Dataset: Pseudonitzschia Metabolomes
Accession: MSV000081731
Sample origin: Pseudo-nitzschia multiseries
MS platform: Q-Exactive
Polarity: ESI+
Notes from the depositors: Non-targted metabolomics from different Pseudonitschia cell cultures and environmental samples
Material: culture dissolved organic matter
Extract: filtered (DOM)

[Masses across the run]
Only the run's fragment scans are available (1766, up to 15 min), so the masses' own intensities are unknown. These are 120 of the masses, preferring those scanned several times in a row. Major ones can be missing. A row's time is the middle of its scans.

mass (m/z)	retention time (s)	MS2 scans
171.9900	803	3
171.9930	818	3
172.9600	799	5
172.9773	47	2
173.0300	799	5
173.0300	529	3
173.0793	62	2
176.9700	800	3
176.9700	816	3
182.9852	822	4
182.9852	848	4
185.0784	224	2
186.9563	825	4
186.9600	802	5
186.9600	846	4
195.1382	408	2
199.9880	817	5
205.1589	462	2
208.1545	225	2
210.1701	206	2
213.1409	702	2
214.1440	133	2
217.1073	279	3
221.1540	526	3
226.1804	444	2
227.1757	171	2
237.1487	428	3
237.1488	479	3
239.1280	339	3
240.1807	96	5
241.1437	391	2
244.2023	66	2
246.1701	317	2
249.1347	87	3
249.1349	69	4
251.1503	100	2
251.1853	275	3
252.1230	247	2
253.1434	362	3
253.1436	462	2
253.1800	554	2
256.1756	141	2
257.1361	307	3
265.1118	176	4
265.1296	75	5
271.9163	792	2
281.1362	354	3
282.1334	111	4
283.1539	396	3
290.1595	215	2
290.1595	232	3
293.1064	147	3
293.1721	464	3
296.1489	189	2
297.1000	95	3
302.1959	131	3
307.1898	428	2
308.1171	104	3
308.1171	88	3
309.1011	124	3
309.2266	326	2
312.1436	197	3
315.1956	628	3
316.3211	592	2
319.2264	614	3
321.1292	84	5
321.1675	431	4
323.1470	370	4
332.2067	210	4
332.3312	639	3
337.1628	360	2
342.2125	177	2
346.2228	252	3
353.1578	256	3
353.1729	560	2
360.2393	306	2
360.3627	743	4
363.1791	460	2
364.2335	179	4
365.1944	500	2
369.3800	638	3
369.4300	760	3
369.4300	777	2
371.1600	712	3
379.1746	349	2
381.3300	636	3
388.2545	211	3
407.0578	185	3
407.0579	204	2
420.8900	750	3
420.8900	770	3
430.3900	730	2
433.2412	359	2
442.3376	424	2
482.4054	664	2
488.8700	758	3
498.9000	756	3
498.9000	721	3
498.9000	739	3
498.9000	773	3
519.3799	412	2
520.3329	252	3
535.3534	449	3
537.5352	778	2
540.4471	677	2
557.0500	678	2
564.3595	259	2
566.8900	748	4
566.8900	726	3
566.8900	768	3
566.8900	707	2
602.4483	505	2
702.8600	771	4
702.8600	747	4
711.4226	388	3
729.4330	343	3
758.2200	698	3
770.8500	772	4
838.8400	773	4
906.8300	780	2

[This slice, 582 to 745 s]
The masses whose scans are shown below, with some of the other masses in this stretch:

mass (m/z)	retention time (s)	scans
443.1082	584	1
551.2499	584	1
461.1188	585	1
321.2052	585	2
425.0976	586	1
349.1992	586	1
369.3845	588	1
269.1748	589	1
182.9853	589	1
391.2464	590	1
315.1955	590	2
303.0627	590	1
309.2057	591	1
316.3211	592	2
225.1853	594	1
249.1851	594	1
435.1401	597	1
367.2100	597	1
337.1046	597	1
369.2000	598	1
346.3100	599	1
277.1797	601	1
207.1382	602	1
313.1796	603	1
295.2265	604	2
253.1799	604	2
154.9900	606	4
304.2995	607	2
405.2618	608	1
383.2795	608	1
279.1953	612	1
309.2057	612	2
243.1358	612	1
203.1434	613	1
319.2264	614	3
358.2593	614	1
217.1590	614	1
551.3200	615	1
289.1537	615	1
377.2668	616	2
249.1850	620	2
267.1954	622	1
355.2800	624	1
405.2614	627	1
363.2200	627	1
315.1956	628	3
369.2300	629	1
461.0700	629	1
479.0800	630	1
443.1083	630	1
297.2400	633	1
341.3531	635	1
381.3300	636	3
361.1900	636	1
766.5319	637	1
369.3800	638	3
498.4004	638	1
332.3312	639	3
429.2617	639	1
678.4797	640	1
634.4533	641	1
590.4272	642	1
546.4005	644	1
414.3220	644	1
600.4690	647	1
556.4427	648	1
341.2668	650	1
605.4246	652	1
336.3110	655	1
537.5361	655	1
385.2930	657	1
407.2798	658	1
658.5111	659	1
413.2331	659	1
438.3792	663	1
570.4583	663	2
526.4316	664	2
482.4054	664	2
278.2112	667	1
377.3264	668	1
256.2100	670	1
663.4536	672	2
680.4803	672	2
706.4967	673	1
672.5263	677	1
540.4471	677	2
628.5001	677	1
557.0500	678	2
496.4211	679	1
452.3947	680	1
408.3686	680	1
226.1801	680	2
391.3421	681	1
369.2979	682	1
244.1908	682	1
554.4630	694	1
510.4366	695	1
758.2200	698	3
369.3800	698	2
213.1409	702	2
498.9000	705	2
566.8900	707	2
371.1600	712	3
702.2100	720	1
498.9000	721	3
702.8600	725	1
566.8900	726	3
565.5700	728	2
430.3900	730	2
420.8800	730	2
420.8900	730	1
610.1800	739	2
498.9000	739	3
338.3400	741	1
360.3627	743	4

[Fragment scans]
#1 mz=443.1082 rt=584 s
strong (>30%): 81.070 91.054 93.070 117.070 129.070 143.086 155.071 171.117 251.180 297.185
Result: Formula candidates: C21H24BrN4O2+, score 0.30; C24H24ClO4S+, score 0.09. Low-mass fragments fit 171.117 C13H15+, 155.071 C8H11O3+, 143.086 C11H11+, 129.070 C10H9+, 117.070 C9H9+, 93.070 C7H9+, 91.054 C7H7+, 81.070 C6H9+. Often a marker: 91.054 (benzyl or tropylium); isomers are possible.

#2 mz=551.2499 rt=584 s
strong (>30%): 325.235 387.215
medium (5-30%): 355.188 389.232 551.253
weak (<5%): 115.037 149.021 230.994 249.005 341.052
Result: Likely the lipid SQMG 14:0 (C23H44O11S, [M+Na]+). Estimated probability 0.76.
Peak assignments:
551.253 C23H44NaO11S+ (precursor)
325.235 C17H34NaO4+

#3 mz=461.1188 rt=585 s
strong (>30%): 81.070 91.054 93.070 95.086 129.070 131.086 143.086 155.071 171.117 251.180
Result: Low-mass fragments fit 171.117 C13H15+, 155.071 C8H11O3+, 143.086 C11H11+, 131.086 C10H11+, 129.070 C10H9+, 95.086 C7H11+, 93.070 C7H9+, 91.054 C7H7+, 81.070 C6H9+. Often a marker: 91.054 (benzyl or tropylium); isomers are possible.

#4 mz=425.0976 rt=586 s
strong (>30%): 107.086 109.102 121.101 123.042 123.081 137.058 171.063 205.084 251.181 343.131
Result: Low-mass fragments fit 123.081 C8H11O+, 121.101 C9H13+, 109.102 C8H13+, 107.086 C8H11+.

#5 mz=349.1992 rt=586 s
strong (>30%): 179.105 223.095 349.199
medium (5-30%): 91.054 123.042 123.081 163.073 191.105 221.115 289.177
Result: Tentative composition C18H30NaO5+. A better scan would help confirm this. Estimated probability 0.69.
Peak assignments:
349.199 C18H30NaO5+ (precursor)
289.177 C16H26NaO3+ (C2H4O2 lost)
223.095 C10H16NaO4+ (C8H14O lost)
221.115 C11H18NaO3+ (C7H12O2 lost)
191.105 C10H16NaO2+ (C8H14O3 lost)
179.105 C9H16NaO2+ (C9H14O3 lost)
163.073 C8H12NaO2+ (C10H18O3 lost)
123.081 C8H11O+
123.042 C5H8NaO2+
91.054 C7H7+

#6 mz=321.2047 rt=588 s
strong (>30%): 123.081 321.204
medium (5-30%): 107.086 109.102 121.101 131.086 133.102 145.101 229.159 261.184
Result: Precursor loses C2H4O2 to 261.184. Low-mass fragments fit 145.101 C11H13+, 133.102 C10H13+, 131.086 C10H11+, 123.081 C8H11O+, 121.101 C9H13+, 109.102 C8H13+, 107.086 C8H11+.

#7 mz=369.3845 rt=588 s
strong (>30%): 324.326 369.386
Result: Tentatively Stearamidopropyl dimethylamine, CCCCCCCCCCCCCCCCCC(=O)NCCCN(C)C or a related isomer (C23H48N2O, [M+H]+). Estimated probability 0.52. Class: Fatty Acyls.
Peak assignments:
369.386 C23H49N2O+ (precursor)
324.326 C21H42NO+ (C2H7N lost)
Possible structures for C23H48N2O [M+H]+ (probability):
Stearamidopropyl dimethylamine, CCCCCCCCCCCCCCCCCC(=O)NCCCN(C)C 48%
other 52%

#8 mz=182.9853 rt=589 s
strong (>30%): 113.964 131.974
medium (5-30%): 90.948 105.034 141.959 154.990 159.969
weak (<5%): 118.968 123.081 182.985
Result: Reads as inorganic or metal-containing ion. Estimated probability 0.80.

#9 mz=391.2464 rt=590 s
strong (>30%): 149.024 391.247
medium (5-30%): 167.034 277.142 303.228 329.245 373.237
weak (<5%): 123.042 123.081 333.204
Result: Ion C21H36NaO5+, likely [M+Na]+ of C21H36O5; structure open. Estimated probability 0.95.
Peak assignments:
391.247 C21H36NaO5+ (precursor)
329.245 C20H34NaO2+ (CH2O3 lost)
277.142 C14H22NaO4+ (C7H14O lost)
167.034 C8H7O4+
149.024 C8H5O3+
123.081 C8H11O+

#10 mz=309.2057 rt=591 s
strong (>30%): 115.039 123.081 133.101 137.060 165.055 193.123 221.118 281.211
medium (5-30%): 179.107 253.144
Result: The ion is C18H29O4+. Estimated probability 1.00.
Peak assignments:
281.211 C17H29O3+ (CO lost)
253.144 C14H21O4+ (C4H8 lost)
221.118 C13H17O3+ (C5H12O lost)
193.123 C12H17O2+ (C6H12O2 lost)
179.107 C11H15O2+ (C7H14O2 lost)
165.055 C9H9O3+ (C9H20O lost)
137.060 C8H9O2+ (C10H20O2 lost)
133.101 C10H13+ (C8H16O4 lost)
123.081 C8H11O+ (C10H18O3 lost)
115.039 C5H7O3+ (C13H22O lost)

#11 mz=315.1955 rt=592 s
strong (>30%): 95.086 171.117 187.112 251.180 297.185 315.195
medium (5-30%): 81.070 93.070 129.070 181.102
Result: The ion is C20H27O3+. Estimated probability 0.99.
Peak assignments:
315.195 C20H27O3+ (precursor)
297.185 C20H25O2+ (H2O lost)
251.180 C19H23+ (CH2O2 + H2O lost)
187.112 C13H15O+ (C7H12O2 lost)
181.102 C14H13+ (C6H14O3 lost)
171.117 C13H15+ (C7H12O3 lost)
129.070 C10H9+ (C10H18O3 lost)
95.086 C7H11+
93.070 C7H9+
81.070 C6H9+
Possible structures for C20H28O4 [M+H-H2O]+ (probability):
CC(C)(O)c1ccc2c(c1)C(O)CC1C(C)(C(=O)O)CCCC21C 7%
CC(C)c1ccc2c(c1)C(OO)CC1C(C)(C(=O)O)CCCC21C 5%
other 88%

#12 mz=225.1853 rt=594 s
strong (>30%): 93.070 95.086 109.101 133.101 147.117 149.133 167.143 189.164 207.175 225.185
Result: The ion is C14H25O2+. Estimated probability 0.99.
Peak assignments:
225.185 C14H25O2+ (precursor)
207.175 C14H23O+ (H2O lost)
189.164 C14H21+ (2 H2O lost)
167.143 C11H19O+ (C3H6O lost)
149.133 C11H17+ (C3H8O2 lost)
147.117 C11H15+
109.101 C8H13+ (C6H12O2 lost)
95.086 C7H11+ (C7H14O2 lost)
93.070 C7H9+ (C7H16O2 lost)

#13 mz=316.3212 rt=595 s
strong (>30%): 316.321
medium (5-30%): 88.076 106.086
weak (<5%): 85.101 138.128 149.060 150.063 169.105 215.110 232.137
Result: The ion is C19H42NO2+. Estimated probability 1.00.
Peak assignments:
316.321 C19H42NO2+ (precursor)
85.101 C6H13+

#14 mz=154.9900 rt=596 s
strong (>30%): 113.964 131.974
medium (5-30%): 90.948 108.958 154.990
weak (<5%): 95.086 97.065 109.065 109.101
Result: Probably not a sample metabolite as such: iron adduct ion, FeC4H7N2O+. Estimated probability 0.92.

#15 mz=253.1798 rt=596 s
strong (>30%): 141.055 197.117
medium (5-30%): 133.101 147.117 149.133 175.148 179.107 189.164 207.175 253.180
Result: Ion C15H25O3+, likely [M+H]+ of C15H24O3; structure open. Estimated probability 0.92.
Peak assignments:
253.180 C15H25O3+ (precursor)
207.175 C14H23O+ (CH2O2 lost)
197.117 C11H17O3+ (C4H8 lost)
189.164 C14H21+ (CH2O2 + H2O lost)
179.107 C11H15O2+ (C4H10O lost)
175.148 C13H19+ (C2H6O3 lost)
149.133 C11H17+ (C4H8O3 lost)
147.117 C11H15+ (C4H10O3 lost)
141.055 C7H9O3+ (C8H16 lost)
133.101 C10H13+ (C5H12O3 lost)

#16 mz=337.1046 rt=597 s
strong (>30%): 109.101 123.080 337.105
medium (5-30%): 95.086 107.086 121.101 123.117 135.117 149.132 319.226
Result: Ion C18H18NaO5+, likely [M+Na]+ of C18H18O5; structure open. Estimated probability 0.92.
Peak assignments:
337.105 C18H18NaO5+ (precursor)
135.117 C10H15+
123.080 C8H11O+
121.101 C9H13+
109.101 C8H13+
107.086 C8H11+
95.086 C7H11+

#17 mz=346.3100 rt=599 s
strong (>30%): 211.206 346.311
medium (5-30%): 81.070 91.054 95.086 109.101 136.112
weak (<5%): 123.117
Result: Ion C23H40NO+, likely [M]+ of C23H40NO; structure open. Estimated probability 0.98. Class: Benzene and substituted derivatives.
Peak assignments:
346.311 C23H40NO+ (precursor)
211.206 C14H27O+ (C9H13N lost)
136.112 C9H14N+
123.117 C9H15+
109.101 C8H13+
95.086 C7H11+
91.054 C7H7+
81.070 C6H9+
Possible structures for C23H40NO [M]+ (probability):
CCCCCCCCCCC(=O)CCC[N+](C)(C)Cc1ccccc1 (in silico) 17%
other 83%

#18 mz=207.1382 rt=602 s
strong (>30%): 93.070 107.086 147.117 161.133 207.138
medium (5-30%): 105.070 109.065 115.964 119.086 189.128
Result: The ion is C13H19O2+. Estimated probability 1.00.
Peak assignments:
207.138 C13H19O2+ (precursor)
189.128 C13H17O+ (H2O lost)
161.133 C12H17+ (CH2O2 lost)
147.117 C11H15+ (C2H4O2 lost)
119.086 C9H11+ (C4H8O2 lost)
109.065 C7H9O+ (C6H10O lost)
107.086 C8H11+ (C5H8O2 lost)
105.070 C8H9+ (C5H10O2 lost)
93.070 C7H9+ (C6H10O2 lost)

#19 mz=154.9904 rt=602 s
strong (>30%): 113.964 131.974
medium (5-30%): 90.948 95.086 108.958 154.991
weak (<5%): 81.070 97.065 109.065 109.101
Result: Probably not a sample metabolite as such: iron adduct ion, FeC4H7N2O+. Estimated probability 0.92.

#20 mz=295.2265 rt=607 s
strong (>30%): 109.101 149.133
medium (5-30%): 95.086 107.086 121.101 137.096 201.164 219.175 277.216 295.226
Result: The ion is C18H31O3+. Estimated probability 1.00.
Peak assignments:
295.226 C18H31O3+ (precursor)
277.216 C18H29O2+ (H2O lost)
219.175 C15H23O+ (C3H8O2 lost)
201.164 C15H21+
149.133 C11H17+ (C7H14O3 lost)
137.096 C9H13O+ (C9H18O2 lost)
121.101 C9H13+ (C9H18O3 lost)
109.101 C8H13+ (C10H18O3 lost)
107.086 C8H11+ (C10H20O3 lost)
95.086 C7H11+

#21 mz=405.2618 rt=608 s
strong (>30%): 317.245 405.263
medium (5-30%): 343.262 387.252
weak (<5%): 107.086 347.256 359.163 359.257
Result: Ion C22H38NaO5+, likely [M+Na]+ of C22H38O5; structure open. Estimated probability 0.97.
Peak assignments:
405.263 C22H38NaO5+ (precursor)
387.252 C22H36NaO4+ (H2O lost)
347.256 C20H36NaO3+ (C2H2O2 lost)
343.262 C21H36NaO2+ (CH2O3 lost)
317.245 C19H34NaO2+ (C3H4O3 lost)

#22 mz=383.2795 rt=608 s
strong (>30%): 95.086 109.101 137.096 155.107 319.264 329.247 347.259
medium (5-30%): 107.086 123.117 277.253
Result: Comes out with scan 21, and together they fit one molecule, C22H38O5, as [M+Na]+ there and [M+H]+ here. The ion is then C22H39O5+.
Peak assignments:
347.259 C22H35O3+ (2 H2O lost)
319.264 C21H35O2+ (CH2O2 + H2O lost)
277.253 C19H33O+ (C3H6O4 lost)
155.107 C9H15O2+
137.096 C9H13O+
123.117 C9H15+
109.101 C8H13+
107.086 C8H11+
95.086 C7H11+

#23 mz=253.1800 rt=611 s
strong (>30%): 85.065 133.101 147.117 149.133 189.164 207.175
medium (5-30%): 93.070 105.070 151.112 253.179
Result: Ion C15H25O3+, likely [M+H]+ of C15H24O3; structure open. Estimated probability 0.92.
Peak assignments:
253.179 C15H25O3+ (precursor)
207.175 C14H23O+ (CH2O2 lost)
189.164 C14H21+ (CH2O2 + H2O lost)
151.112 C10H15O+ (C5H10O2 lost)
149.133 C11H17+ (C4H8O3 lost)
147.117 C11H15+ (C4H10O3 lost)
133.101 C10H13+ (C5H12O3 lost)
105.070 C8H9+ (C7H16O3 lost)
93.070 C7H9+ (C8H16O3 lost)
85.065 C5H9O+ (C10H16O2 lost)

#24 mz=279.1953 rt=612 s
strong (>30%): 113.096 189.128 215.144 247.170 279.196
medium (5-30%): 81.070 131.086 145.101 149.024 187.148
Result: The ion is C17H27O3+. Estimated probability 0.99.
Peak assignments:
279.196 C17H27O3+ (precursor)
247.170 C16H23O2+ (CH4O lost)
215.144 C15H19O+
189.128 C13H17O+ (C4H10O2 lost)
187.148 C14H19+ (C3H8O3 lost)
145.101 C11H13+ (C6H14O3 lost)
131.086 C10H11+ (C7H16O3 lost)
113.096 C7H13O+ (C10H14O2 lost)
81.070 C6H9+ (C11H18O3 lost)

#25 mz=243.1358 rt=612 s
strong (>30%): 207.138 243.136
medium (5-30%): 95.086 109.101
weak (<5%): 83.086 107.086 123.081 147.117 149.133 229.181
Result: The ion is C14H20NaO2+. This ion alone may not settle the call. Estimated probability 0.97.
Peak assignments:
243.136 C14H20NaO2+ (precursor)
207.138 C13H19O2+ (CHNa lost)
109.101 C8H13+ (C6H7NaO2 lost)
107.086 C8H11+ (C6H9NaO2 lost)
95.086 C7H11+ (C7H9NaO2 lost)

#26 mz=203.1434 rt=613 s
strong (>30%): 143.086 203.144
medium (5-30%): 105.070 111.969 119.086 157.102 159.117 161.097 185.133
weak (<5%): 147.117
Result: The ion is C14H19O+. Estimated probability 1.00.
Peak assignments:
203.144 C14H19O+ (precursor)
185.133 C14H17+ (H2O lost)
161.097 C11H13O+ (C3H6 lost)
159.117 C12H15+ (C2H4O lost)
157.102 C12H13+ (C2H6O lost)
147.117 C11H15+ (C3H4O lost)
143.086 C11H11+ (C3H8O lost)
119.086 C9H11+ (C5H8O lost)
105.070 C8H9+ (C6H10O lost)

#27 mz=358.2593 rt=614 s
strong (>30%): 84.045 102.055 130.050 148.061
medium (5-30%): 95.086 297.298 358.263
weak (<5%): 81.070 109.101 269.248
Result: Level 2: C19H35NO5 | [M+H]+ | O=C(O)CCC(NC(=O)CCCCCCCCCCCCC)C(=O)O Branching and double-bond position are not determined by this spectrum.
Peak assignments:
358.263 C19H36NO5+ (precursor)
148.061 C5H10NO4+
130.050 C5H8NO3+
109.101 C8H13+
102.055 C4H8NO2+
95.086 C7H11+
84.045 C4H6NO+
81.070 C6H9+

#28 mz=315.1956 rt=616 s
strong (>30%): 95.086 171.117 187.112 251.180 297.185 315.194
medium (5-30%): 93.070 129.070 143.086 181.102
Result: Level 3: related to the [M+H-H2O]+ ion of Gitoxigenin, CC12CCC(O)CC1CCC1C2CCC2(C)C(C3=CC(=O)OC3)C(O)CC12O, with -C3H6O (-58.0419 Da). That gives C20H27O3+. The scaffold is a hypothesis.
Peak assignments:
315.194 C20H27O3+ (precursor)
297.185 C20H25O2+ (H2O lost)
251.180 C19H23+ (CH2O2 + H2O lost)
181.102 C14H13+ (C6H14O3 lost)
171.117 C13H15+ (C7H12O3 lost)
143.086 C11H11+ (C9H16O3 lost)
129.070 C10H9+ (C10H18O3 lost)
95.086 C7H11+
93.070 C7H9+

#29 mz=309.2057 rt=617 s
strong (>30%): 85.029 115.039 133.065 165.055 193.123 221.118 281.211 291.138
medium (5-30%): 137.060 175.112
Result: The ion is C18H29O4+. Estimated probability 1.00.
Peak assignments:
281.211 C17H29O3+ (CO lost)
221.118 C13H17O3+ (C5H12O lost)
193.123 C12H17O2+ (C6H12O2 lost)
175.112 C12H15O+ (C6H14O3 lost)
165.055 C9H9O3+ (C9H20O lost)
137.060 C8H9O2+ (C10H20O2 lost)
133.065 C9H9O+ (C9H20O3 lost)
115.039 C5H7O3+ (C13H22O lost)
85.029 C4H5O2+

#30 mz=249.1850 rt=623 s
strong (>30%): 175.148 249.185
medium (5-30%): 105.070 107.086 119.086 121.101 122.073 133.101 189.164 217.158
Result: The ion is C16H25O2+. Estimated probability 1.00.
Peak assignments:
249.185 C16H25O2+ (precursor)
217.158 C15H21O+ (CH4O lost)
189.164 C14H21+ (C2H4O2 lost)
175.148 C13H19+ (C3H6O2 lost)
133.101 C10H13+ (C6H12O2 lost)
122.073 C8H10O+•
121.101 C9H13+ (C7H12O2 lost)
119.086 C9H11+ (C7H14O2 lost)
107.086 C8H11+ (C8H14O2 lost)
105.070 C8H9+ (C8H16O2 lost)

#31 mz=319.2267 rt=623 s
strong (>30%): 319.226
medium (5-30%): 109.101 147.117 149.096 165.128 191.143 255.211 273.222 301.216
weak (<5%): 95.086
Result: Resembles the [M+H-H2O]+ spectrum of 7-hydroxy-1,4a-dimethyl-9-oxo-7-propan-2-yl-2,3,4,4b,5,6,10,10a-octahydrophenanthrene-1-carboxylic acid (CC(C)C1(O)C=C2C(=O)CC3C(C)(C(=O)O)CCCC3(C)C2CC1, m/z 317.2111); the precursor differs by +H2. That gives C20H31O3+. Most simply two more hydrogens (a reduced form), position undetermined. Treat the relationship as a lead only.
Peak assignments:
319.226 C20H31O3+ (precursor)
301.216 C20H29O2+ (H2O lost)
273.222 C19H29O+ (CH2O2 lost)
255.211 C19H27+ (CH2O2 + H2O lost)
191.143 C13H19O+ (C7H12O2 lost)
165.128 C11H17O+ (C9H14O2 lost)
149.096 C10H13O+ (C10H18O2 lost)
147.117 C11H15+ (C9H16O3 lost)
109.101 C8H13+
95.086 C7H11+

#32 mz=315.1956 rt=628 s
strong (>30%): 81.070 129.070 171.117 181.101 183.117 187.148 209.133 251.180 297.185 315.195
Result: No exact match. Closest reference: Gitoxigenin, CC12CCC(O)CC1CCC1C2CCC2(C)C(C3=CC(=O)OC3)C(O)CC12O ([M+H-H2O]+ 373.2373), shifted by -58.0419 (-C3H6O). Ion formula C20H27O3+. Treat the relationship as a lead only.
Peak assignments:
315.195 C20H27O3+ (precursor)
297.185 C20H25O2+ (H2O lost)
251.180 C19H23+ (CH2O2 + H2O lost)
209.133 C16H17+ (C4H10O3 lost)
183.117 C14H15+ (C6H12O3 lost)
181.101 C14H13+ (C6H14O3 lost)
171.117 C13H15+ (C7H12O3 lost)
129.070 C10H9+ (C10H18O3 lost)
81.070 C6H9+

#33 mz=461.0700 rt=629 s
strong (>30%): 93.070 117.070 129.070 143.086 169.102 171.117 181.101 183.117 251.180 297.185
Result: Low-mass fragments fit 171.117 C13H15+, 169.102 C13H13+, 143.086 C11H11+, 129.070 C10H9+, 117.070 C9H9+, 93.070 C7H9+.

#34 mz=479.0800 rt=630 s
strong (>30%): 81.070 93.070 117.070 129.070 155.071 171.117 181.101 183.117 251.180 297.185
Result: Low-mass fragments fit 171.117 C13H15+, 155.071 C8H11O3+, 129.070 C10H9+, 117.070 C9H9+, 93.070 C7H9+, 81.070 C6H9+.

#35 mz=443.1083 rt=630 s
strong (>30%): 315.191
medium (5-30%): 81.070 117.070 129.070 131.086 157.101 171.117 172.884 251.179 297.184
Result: Low-mass fragments fit 171.117 C13H15+, 157.101 C12H13+, 131.086 C10H11+, 129.070 C10H9+, 117.070 C9H9+, 81.070 C6H9+.

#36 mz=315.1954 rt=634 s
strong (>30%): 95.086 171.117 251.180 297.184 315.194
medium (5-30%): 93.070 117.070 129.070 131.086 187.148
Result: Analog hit: Gitoxigenin | CC12CCC(O)CC1CCC1C2CCC2(C)C(C3=CC(=O)OC3)C(O)CC12O | [M+H-H2O]+ | delta -58.0419 | -C3H6O. Ion formula C20H27O3+. The formula is firmer than the structure.
Peak assignments:
315.194 C20H27O3+ (precursor)
297.184 C20H25O2+ (H2O lost)
251.180 C19H23+ (CH2O2 + H2O lost)
171.117 C13H15+ (C7H12O3 lost)
131.086 C10H11+ (C10H16O3 lost)
129.070 C10H9+ (C10H18O3 lost)
117.070 C9H9+ (C11H18O3 lost)
95.086 C7H11+
93.070 C7H9+

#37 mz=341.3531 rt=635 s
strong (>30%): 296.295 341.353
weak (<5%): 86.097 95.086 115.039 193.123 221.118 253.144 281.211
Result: Tentatively N-[3-(dimethylamino)propyl]hexadecanamide, CCCCCCCCCCCCCCCC(=O)NCCCN(C)C or a related isomer (C21H44N2O, [M+H]+). Estimated probability 0.69.
Peak assignments:
341.353 C21H45N2O+ (precursor)
296.295 C19H38NO+ (C2H7N lost)

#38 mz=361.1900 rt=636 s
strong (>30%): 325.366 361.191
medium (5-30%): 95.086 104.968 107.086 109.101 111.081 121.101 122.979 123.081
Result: Low-mass fragments fit 123.081 C8H11O+, 121.101 C9H13+, 111.081 C7H11O+, 109.101 C8H13+, 107.086 C8H11+, 95.086 C7H11+.

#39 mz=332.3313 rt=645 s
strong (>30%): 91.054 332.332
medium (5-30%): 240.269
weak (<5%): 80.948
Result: Benzyl-dimethyl-tetradecylammonium, CCCCCCCCCCCCCC[N+](C)(C)Cc1ccccc1 or a close isomer (C23H42N, [M]+). Estimated probability 0.94. Class: Benzene and substituted derivatives.
Peak assignments:
332.332 C23H42N+ (precursor)
240.269 C16H34N+ (C7H8 lost)
91.054 C7H7+

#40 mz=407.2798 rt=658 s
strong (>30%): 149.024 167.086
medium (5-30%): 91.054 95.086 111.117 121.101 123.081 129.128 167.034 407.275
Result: The ion is C24H39O5+. Estimated probability 0.96.
Peak assignments:
167.086 C13H11+
167.034 C8H7O4+
149.024 C8H5O3+
129.128 C8H17O+
123.081 C8H11O+
121.101 C9H13+
111.117 C8H15+
95.086 C7H11+
91.054 C7H7+

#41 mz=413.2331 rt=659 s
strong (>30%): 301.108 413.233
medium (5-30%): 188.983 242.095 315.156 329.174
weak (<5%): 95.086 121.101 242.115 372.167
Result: Ion C20H38NaO5S+, likely [M+Na]+ of C20H38O5S; structure open. Estimated probability 0.71.
Peak assignments:
413.233 C20H38NaO5S+ (precursor)
301.108 C12H22NaO5S+ (C8H16 lost)
188.983 C4H6NaO5S+
95.086 C7H11+
Possible structures for C20H38O5S [M+Na]+ (probability):
CCCCC(CC)COC(=O)CS(=O)CC(=O)OCC(CC)CCCC (in silico) 11%
other 89%

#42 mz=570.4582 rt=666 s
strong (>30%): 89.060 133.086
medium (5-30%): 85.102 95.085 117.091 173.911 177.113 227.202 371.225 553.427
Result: Ion C29H64NO9+, likely [M+NH4]+ of C29H60O9; structure open. Estimated probability 0.93. Class: Organooxygen compounds.
Peak assignments:
227.202 C14H27O2+
177.113 C8H17O4+
133.086 C6H13O3+
117.091 C6H13O2+
95.085 C7H11+
89.060 C4H9O2+
85.102 C6H13+
Possible structures for C29H60O9 [M+NH4]+ (probability):
CCCCCCCCCCCC(C)OCCOCCOCCOCCOCCOCCOCCOCCO 26%
CCCCCCCCCCCCCOCCOCCOCCOCCOCCOCCOCCOCCO 14%
CCCCCCCCCCC(CC)OCCOCCOCCOCCOCCOCCOCCOCCO (in silico) 4%
CCCCCCC(CCCCCC)OCCOCCOCCOCCOCCOCCOCCOCCO (in silico) 3%
other 53%

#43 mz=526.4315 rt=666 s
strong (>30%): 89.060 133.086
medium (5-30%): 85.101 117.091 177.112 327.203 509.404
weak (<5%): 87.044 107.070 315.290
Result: Ion C27H60NO8+, likely [M+NH4]+ of C27H56O8; structure open. Estimated probability 0.96. Class: Organooxygen compounds.
Peak assignments:
509.404 C27H57O8+ (NH3 lost)
117.091 C6H13O2+
85.101 C6H13+
Possible structures for C27H56O8 [M+NH4]+ (probability):
CCCCCCCCCCCCCOCCOCCOCCOCCOCCOCCOCCO 19%
CCCCCCCCCCCC(C)OCCOCCOCCOCCOCCOCCOCCO (in silico) 10%
other 71%

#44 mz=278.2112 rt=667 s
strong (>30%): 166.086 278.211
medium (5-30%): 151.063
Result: 2-Ethylhexyl 4-(dimethylamino)benzoate, CCCCC(CC)COC(=O)c1ccc(N(C)C)cc1; C17H27NO2, [M+H]+. No standard was run. Estimated probability 0.93. Class: Benzene and substituted derivatives.
Peak assignments:
278.211 C17H28NO2+ (precursor)
166.086 C9H12NO2+ (piece *OC(=O)c1ccc(N(C)C)cc1)
151.063 C8H9NO2+•
Possible structures for C17H27NO2 [M+H]+ (probability):
2-Ethylhexyl 4-(dimethylamino)benzoate, CCCCC(CC)COC(=O)c1ccc(N(C)C)cc1 93%
other 7%

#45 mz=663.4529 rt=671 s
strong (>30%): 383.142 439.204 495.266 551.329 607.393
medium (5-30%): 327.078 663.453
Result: C42H63O4P, seen as [M+H]+. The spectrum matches Tris(2,4-di-tert-butylphenyl)phosphate, CC(C)(C)c1ccc(OP(=O)(Oc2ccc(C(C)(C)C)cc2C(C)(C)C)Oc2ccc(C(C)(C)C)cc2C(C)(C)C)c(C(C)(C)C)c1 (MSI level 2). Isomers are not excluded. Class: Organic acids and derivatives / Organic phosphoric acids and derivatives.
Peak assignments:
663.453 C42H64O4P+ (precursor)
607.393 C38H56O4P+ (C4H8 lost)
551.329 C34H48O4P+ (C8H16 lost)
495.266 C30H40O4P+ (C12H24 lost)
439.204 C26H32O4P+
383.142 C22H24O4P+

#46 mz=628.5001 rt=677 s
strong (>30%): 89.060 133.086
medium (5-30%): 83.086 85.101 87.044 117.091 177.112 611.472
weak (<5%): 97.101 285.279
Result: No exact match. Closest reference: Polidocanol, CCCCCCCCCCCCOCCOCCOCCOCCOCCOCCOCCOCCOCCO ([M+NH4]+ 600.4681), shifted by +28.0313 (+C2H4). Formula C32H66O10, [M+NH4]+. Most simply C2H4 more (chain two carbons longer, or two methyls), position undetermined. Treat the relationship as a lead only.
Peak assignments:
611.472 C32H67O10+ (NH3 lost)
285.279 C18H37O2+
177.112 C8H17O4+
133.086 C6H13O3+
117.091 C6H13O2+
97.101 C7H13+
89.060 C4H9O2+
87.044 C4H7O2+
85.101 C6H13+
83.086 C6H11+

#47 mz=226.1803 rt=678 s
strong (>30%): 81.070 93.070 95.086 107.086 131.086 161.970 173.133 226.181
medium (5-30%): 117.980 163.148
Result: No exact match. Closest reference: Brassylic acid, O=C(O)CCCCCCCCCCCC(=O)O ([M+H-H2O]+ 227.1642), shifted by -0.9840 (+HN -O). That gives C13H24NO2+. The formula is firmer than the structure.
Peak assignments:
226.181 C13H24NO2+ (precursor)
173.133 C13H17+ (2 H2O + NH3 lost)
163.148 C12H19+ (CH5NO2 lost)
131.086 C10H11+
107.086 C8H11+ (C5H13NO2 lost)
95.086 C7H11+ (C6H13NO2 lost)
93.070 C7H9+ (C6H15NO2 lost)
81.070 C6H9+ (C7H15NO2 lost)

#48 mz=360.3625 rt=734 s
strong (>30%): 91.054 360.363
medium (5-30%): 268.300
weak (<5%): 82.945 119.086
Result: Cetalkonium, CCCCCCCCCCCCCCCC[N+](C)(C)Cc1ccccc1 or a close isomer (C25H46N, [M]+). Estimated probability 0.97. Class: Benzene and substituted derivatives.
Peak assignments:
360.363 C25H46N+ (precursor)
268.300 C18H38N+ (C7H8 lost)
91.054 C7H7+

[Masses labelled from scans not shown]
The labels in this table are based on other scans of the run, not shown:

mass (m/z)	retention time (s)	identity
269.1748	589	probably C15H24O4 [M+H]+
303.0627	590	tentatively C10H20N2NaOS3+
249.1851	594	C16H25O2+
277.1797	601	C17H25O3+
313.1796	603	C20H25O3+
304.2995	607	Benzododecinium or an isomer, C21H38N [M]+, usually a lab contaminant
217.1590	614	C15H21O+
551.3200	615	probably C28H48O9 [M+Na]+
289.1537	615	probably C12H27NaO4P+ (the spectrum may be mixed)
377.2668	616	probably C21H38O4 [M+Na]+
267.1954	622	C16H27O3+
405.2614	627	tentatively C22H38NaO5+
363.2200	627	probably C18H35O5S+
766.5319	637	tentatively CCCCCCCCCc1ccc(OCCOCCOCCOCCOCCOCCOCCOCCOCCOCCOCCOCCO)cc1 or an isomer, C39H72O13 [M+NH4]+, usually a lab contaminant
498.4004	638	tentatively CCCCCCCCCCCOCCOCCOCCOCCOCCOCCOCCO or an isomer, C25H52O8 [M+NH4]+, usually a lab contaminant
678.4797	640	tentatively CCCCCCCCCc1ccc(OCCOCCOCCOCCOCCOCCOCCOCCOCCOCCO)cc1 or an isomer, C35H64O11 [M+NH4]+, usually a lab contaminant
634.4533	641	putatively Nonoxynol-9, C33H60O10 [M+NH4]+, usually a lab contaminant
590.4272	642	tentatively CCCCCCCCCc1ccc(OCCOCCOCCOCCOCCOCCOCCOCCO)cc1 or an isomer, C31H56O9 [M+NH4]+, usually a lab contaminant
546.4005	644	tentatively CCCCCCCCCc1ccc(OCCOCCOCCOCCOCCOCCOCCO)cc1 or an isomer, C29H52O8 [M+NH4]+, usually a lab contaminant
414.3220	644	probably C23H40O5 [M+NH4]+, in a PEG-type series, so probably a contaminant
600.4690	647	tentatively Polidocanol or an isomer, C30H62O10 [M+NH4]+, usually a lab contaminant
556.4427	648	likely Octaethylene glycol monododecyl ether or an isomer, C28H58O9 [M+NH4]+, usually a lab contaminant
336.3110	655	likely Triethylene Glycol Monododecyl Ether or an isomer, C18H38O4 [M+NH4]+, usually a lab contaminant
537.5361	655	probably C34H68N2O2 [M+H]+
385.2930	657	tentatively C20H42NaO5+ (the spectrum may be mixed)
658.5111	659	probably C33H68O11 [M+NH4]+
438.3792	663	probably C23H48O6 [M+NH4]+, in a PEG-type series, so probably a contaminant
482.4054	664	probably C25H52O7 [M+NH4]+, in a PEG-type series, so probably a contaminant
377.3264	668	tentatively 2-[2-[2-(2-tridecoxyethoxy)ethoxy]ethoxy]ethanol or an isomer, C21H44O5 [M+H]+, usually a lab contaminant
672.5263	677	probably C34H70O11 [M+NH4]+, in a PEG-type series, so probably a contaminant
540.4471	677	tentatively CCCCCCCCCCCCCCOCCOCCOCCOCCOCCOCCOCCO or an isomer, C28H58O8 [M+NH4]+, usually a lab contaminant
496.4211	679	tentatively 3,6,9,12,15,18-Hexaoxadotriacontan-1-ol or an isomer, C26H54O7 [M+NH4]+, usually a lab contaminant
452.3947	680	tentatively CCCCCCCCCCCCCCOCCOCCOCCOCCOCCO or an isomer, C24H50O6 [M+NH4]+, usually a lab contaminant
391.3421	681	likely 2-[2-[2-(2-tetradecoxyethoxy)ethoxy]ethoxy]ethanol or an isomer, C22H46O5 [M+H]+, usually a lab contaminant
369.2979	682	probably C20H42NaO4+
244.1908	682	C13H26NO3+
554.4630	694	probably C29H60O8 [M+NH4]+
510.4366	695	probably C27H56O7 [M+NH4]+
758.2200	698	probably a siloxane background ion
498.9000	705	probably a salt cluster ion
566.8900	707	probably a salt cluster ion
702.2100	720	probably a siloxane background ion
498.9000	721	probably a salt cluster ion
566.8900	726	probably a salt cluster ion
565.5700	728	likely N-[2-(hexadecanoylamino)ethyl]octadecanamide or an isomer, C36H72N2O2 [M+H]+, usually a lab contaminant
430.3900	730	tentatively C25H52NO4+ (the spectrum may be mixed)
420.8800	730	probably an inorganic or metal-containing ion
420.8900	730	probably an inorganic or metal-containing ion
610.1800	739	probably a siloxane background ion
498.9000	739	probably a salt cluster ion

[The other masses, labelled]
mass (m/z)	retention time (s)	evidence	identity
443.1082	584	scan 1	unlabelled
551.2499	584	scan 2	likely SQMG 14:0, C23H44O11S [M+Na]+
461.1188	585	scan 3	unlabelled
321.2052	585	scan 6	unlabelled
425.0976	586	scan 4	unlabelled
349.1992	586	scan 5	tentatively C18H30NaO5+
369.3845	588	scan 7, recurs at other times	tentatively Stearamidopropyl dimethylamine or an isomer, C23H48N2O [M+H]+, usually a lab contaminant (perhaps background, or a peak's tail)
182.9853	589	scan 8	probably an inorganic or metal-containing ion
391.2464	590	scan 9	probably C21H36O5 [M+Na]+
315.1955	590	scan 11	C20H27O3+
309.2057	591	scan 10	C18H29O4+
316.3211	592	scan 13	C19H42NO2+
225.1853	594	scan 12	C14H25O2+
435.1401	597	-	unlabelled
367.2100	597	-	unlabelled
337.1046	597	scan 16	probably C18H18O5 [M+Na]+
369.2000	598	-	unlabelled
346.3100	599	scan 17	probably C23H40NO [M]+
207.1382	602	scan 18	C13H19O2+
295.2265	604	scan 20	C18H31O3+
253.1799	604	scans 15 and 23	probably C15H24O3 [M+H]+
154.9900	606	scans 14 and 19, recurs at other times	probably an iron adduct ion (perhaps background, or a peak's tail)
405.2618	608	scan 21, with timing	probably [M+Na]+ of the molecule that gives 383.2795 (C22H38O5)
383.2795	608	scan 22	probably C22H38O5 [M+H]+
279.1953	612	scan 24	C17H27O3+
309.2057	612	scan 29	C18H29O4+
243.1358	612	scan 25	probably C14H20NaO2+
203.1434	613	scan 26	C14H19O+
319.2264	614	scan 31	C20H31O3+
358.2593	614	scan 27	putatively CCCCCCCCCCCCCC(=O)NC(CCC(=O)O)C(=O)O or an isomer, C19H35NO5 [M+H]+
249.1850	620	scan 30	C16H25O2+
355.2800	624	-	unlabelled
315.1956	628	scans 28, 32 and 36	C20H27O3+
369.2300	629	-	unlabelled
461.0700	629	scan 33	unlabelled
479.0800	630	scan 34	unlabelled
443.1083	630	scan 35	unlabelled
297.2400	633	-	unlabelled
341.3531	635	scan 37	tentatively N-[3-(dimethylamino)propyl]hexadecanamide or an isomer, C21H44N2O [M+H]+, usually a lab contaminant
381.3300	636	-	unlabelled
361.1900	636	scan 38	unlabelled
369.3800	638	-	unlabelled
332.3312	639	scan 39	Benzyl-dimethyl-tetradecylammonium or an isomer, C23H42N [M]+, usually a lab contaminant
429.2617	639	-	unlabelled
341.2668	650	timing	probably [M+Na]+ of the molecule that gives 336.3110 (likely Triethylene Glycol Monododecyl Ether or an isomer), usually a lab contaminant
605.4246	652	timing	probably [M+Na]+ of the molecule that gives 600.4690 (tentatively Polidocanol or an isomer), usually a lab contaminant
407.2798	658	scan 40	C24H39O5+
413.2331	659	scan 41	probably C20H38O5S [M+Na]+
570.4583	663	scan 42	probably C29H60O9 [M+NH4]+, in a PEG-type series, so probably a contaminant
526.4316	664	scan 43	probably C27H56O8 [M+NH4]+, in a PEG-type series, so probably a contaminant
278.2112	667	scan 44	2-Ethylhexyl 4-(dimethylamino)benzoate, C17H27NO2 [M+H]+
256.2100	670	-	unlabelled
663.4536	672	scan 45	putatively Tris(2,4-di-tert-butylphenyl)phosphate, C42H63O4P [M+H]+, usually a lab contaminant
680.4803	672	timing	probably [M+NH4]+ of the molecule that gives 663.4536 (putatively Tris(2,4-di-tert-butylphenyl)phosphate), usually a lab contaminant
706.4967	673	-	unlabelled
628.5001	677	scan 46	probably C32H66O10 [M+NH4]+, in a PEG-type series, so probably a contaminant
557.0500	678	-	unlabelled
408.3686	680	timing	probably [M+NH4]+ of the molecule that gives 391.3421 (C22H46O5), usually a lab contaminant
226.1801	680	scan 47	C13H24NO2+
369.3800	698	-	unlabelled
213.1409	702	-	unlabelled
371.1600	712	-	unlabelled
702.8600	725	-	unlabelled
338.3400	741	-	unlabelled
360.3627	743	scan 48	Cetalkonium or an isomer, C25H46N [M]+, usually a lab contaminant

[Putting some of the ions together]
- At 608 s, 2 masses probably come from one molecule, C22H38O5: 383.2795 [M+H]+ and 405.2618 [M+Na]+.
- At 647 s, 2 masses probably come from one molecule, tentatively Polidocanol or an isomer (C30H62O10), usually a lab contaminant: 600.4690 [M+NH4]+ and 605.4246 [M+Na]+.
- At 655 s, 2 masses probably come from one molecule, likely Triethylene Glycol Monododecyl Ether or an isomer (C18H38O4), usually a lab contaminant: 336.3110 [M+NH4]+ and 341.2668 [M+Na]+.
- At 672 s, 2 masses probably come from one molecule, putatively Tris(2,4-di-tert-butylphenyl)phosphate (C42H63O4P), usually a lab contaminant: 663.4536 [M+H]+ and 680.4803 [M+NH4]+.
- At 681 s, 2 masses probably come from one molecule, likely 2-[2-[2-(2-tetradecoxyethoxy)ethoxy]ethoxy]ethanol or an isomer (C22H46O5), usually a lab contaminant: 391.3421 [M+H]+ and 408.3686 [M+NH4]+.